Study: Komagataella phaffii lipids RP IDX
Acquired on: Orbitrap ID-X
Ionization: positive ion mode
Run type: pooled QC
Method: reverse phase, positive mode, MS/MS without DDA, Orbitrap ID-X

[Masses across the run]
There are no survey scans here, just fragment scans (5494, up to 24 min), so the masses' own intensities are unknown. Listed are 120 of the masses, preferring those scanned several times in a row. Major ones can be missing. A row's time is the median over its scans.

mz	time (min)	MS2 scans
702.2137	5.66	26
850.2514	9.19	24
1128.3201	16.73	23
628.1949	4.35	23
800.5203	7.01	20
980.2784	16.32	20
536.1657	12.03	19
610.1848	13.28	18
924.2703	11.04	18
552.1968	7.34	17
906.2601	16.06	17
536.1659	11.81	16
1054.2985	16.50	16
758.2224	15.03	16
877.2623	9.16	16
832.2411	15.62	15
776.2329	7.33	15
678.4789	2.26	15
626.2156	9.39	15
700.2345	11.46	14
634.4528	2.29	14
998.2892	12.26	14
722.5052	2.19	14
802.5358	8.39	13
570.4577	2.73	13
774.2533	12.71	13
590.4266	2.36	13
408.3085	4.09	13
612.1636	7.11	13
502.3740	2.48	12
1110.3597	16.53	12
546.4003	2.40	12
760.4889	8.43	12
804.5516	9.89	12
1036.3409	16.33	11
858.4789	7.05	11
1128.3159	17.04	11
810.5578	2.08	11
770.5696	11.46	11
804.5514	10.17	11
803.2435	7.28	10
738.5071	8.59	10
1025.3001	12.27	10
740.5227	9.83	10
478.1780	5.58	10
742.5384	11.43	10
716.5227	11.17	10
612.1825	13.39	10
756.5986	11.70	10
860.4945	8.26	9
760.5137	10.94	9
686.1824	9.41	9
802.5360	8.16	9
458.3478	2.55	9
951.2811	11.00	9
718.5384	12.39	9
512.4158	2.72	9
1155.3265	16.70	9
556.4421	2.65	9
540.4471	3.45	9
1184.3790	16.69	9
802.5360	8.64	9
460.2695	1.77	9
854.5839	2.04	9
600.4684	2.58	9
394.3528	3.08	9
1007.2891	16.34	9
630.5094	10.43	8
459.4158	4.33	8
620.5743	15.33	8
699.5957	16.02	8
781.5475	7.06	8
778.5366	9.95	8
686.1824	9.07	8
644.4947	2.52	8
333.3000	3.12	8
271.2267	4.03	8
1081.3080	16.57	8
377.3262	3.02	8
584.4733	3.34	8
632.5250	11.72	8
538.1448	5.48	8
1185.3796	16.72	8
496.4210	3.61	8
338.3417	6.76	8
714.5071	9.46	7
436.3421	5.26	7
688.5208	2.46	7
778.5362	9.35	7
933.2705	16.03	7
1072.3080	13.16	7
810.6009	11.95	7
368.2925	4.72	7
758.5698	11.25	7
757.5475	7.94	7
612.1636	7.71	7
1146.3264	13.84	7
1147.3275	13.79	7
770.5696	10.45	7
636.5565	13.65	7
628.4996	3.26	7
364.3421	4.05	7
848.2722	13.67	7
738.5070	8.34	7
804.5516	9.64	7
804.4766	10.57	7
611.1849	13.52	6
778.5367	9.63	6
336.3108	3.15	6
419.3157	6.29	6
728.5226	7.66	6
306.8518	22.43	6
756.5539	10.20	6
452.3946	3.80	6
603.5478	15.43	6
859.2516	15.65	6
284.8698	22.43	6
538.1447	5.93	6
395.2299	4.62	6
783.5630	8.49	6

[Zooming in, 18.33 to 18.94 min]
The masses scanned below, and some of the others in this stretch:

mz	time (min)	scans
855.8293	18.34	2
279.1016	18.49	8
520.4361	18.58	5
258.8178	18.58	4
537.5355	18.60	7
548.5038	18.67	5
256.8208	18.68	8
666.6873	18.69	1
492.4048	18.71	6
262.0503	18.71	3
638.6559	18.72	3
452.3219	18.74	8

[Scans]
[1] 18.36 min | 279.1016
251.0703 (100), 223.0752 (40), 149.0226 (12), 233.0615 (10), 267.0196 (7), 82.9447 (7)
Ion formula probably C18H15O3+. (p = 0.67).
Assigned peaks: 149.0226: C8H5O3+; 223.0752: C15H11O2+ (loss of C3H4O); 251.0703: C16H11O3+ (loss of C2H4)

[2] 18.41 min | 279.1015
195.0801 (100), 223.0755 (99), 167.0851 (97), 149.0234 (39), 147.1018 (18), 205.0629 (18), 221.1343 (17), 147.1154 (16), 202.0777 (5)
Ion formula C18H15O3+; adduct and structure open. (p = 0.99).
Assigned peaks: 149.0234: C8H5O3+; 167.0851: C13H11+; 195.0801: C14H11O+ (loss of C4H4O2); 223.0755: C15H11O2+ (loss of C3H4O)

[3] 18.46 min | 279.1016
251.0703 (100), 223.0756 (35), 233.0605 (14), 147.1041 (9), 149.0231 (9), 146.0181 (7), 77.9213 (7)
Ion formula probably C18H15O3+. (p = 0.67).
Assigned peaks: 149.0231: C8H5O3+; 223.0756: C15H11O2+ (loss of C3H4O); 251.0703: C16H11O3+ (loss of C2H4)

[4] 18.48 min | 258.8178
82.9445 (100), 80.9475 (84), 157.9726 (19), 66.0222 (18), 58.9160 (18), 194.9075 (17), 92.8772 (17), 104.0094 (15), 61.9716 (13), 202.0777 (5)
Reads as inorganic or metal-containing ion. This scan alone may not settle the call. (p = 0.78)

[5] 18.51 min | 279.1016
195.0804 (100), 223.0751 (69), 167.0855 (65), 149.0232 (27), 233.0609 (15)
Ion formula C18H15O3+; adduct and structure open. (p = 0.99).
Assigned peaks: 149.0232: C8H5O3+; 167.0855: C13H11+; 195.0804: C14H11O+ (loss of C4H4O2); 223.0751: C15H11O2+ (loss of C3H4O)

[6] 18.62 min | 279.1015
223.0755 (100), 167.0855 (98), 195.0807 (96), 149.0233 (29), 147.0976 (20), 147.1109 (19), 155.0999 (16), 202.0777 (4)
Ion formula C18H15O3+; adduct and structure open. (p = 0.99).
Chance of each structure for C18H14O3 [M+H]+: 2-ethoxy-3-phenylnaphthalene-1,4-dione, CCOC1=C(c2ccccc2)C(=O)c2ccccc2C1=O 0.25; none of these 0.75
Assigned peaks: 149.0233: C8H5O3+; 167.0855: C13H11+; 195.0807: C14H11O+ (loss of C4H4O2); 223.0755: C15H11O2+ (loss of C3H4O)

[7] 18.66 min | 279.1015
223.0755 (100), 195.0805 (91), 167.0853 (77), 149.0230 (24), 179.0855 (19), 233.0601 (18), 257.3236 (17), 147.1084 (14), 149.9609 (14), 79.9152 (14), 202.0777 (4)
Ion formula C18H15O3+; adduct and structure open. (p = 0.99).
Assigned peaks: 149.0230: C8H5O3+; 167.0853: C13H11+; 179.0855: C14H11+; 195.0805: C14H11O+ (loss of C4H4O2); 223.0755: C15H11O2+ (loss of C3H4O); 233.0601: C16H9O2+ (loss of C2H6O)

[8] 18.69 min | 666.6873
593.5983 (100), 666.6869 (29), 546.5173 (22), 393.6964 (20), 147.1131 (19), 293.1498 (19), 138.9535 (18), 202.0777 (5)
Reads as inorganic or metal-containing ion. (p = 0.65)

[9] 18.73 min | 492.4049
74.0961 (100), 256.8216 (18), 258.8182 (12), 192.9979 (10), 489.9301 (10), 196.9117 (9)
Low-mass fragments fit 74.0961 C4H12N+. Ranked ion formulas (unconfirmed): C30H54NO4+, score 0.38.

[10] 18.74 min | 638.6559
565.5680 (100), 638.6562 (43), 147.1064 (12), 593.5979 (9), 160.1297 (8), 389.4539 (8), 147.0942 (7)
Reads as inorganic or metal-containing ion. (p = 0.80)

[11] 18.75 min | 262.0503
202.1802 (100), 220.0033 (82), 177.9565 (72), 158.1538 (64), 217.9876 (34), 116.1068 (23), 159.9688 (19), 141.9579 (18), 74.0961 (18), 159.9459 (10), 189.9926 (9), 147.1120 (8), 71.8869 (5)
Precursor loses C3H6 to 220.0033.

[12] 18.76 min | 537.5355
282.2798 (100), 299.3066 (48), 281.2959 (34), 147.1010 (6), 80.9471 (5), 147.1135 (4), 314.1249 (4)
Ion formula C34H69N2O2+; adduct and structure open.

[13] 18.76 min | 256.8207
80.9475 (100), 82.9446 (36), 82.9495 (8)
Reads as inorganic or metal-containing ion. (p = 0.65)

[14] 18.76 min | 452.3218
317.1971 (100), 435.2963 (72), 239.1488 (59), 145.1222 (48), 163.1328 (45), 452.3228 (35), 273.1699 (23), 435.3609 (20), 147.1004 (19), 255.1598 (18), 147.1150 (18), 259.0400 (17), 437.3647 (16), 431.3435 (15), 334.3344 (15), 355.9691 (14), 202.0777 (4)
Ion formula probably C22H46NO8+.

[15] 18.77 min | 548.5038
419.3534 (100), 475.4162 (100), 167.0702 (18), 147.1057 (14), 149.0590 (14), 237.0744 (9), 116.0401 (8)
Ion formula C35H66NO3+; adduct and structure open. This scan alone may not settle the call.

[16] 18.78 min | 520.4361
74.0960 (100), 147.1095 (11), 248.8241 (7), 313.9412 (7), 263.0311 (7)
Low-mass fragments fit 74.0960 C4H12N+. Ranked ion formulas (unconfirmed): C32H58NO4+, score 0.55.

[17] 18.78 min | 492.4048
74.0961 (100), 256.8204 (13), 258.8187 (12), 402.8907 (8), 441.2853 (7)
Low-mass fragments fit 74.0961 C4H12N+. Ranked ion formulas (unconfirmed): C30H54NO4+, score 0.49.

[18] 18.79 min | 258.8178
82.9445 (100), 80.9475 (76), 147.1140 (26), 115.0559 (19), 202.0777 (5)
Reads as inorganic or metal-containing ion. (p = 0.65)

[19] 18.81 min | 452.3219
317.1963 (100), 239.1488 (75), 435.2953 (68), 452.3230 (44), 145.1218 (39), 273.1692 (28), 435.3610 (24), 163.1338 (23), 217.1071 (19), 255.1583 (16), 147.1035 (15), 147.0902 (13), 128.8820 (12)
Ion formula probably C22H46NO8+.

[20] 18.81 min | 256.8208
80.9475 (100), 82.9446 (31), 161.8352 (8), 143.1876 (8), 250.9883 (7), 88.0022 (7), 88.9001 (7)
Reads as inorganic or metal-containing ion. (p = 0.65)

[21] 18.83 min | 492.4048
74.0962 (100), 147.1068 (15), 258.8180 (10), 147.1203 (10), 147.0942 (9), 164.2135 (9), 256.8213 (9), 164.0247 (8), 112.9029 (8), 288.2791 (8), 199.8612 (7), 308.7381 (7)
Low-mass fragments fit 74.0962 C4H12N+. Ranked ion formulas (unconfirmed): C30H54NO4+, score 0.09.

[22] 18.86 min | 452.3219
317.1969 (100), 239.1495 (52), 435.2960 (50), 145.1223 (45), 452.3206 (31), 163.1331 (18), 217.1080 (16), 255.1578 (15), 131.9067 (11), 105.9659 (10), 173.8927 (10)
Ion formula probably C22H46NO8+.

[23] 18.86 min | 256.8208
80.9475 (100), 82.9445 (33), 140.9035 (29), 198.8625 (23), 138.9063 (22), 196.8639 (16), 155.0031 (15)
Reads as inorganic or metal-containing ion. (p = 0.80)

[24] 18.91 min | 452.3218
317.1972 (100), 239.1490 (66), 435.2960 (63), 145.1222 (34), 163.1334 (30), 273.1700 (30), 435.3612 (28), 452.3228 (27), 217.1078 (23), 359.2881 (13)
Ion formula probably C22H46NO8+.

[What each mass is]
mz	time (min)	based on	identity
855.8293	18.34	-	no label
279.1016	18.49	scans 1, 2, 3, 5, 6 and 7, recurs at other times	tentatively C18H15O3+ (perhaps background, or a peak's tail)
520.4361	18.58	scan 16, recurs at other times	no label (perhaps background, or a peak's tail)
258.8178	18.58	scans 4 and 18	probably an inorganic or metal-containing ion
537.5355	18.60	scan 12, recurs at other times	probably C34H69N2O2+ (perhaps background, or a peak's tail)
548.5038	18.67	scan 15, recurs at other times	probably C35H66NO3+ (perhaps background, or a peak's tail)
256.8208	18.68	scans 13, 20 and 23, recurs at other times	probably an inorganic or metal-containing ion (perhaps background, or a peak's tail)
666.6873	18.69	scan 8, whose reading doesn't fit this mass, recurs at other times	no label (perhaps background, or a peak's tail)
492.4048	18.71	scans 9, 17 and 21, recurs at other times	no label (perhaps background, or a peak's tail)
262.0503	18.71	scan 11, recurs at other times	no label (perhaps background, or a peak's tail)
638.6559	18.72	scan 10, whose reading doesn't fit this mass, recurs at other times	no label (perhaps background, or a peak's tail)
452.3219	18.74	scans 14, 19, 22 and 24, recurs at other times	tentatively C22H46NO8+ (perhaps background, or a peak's tail)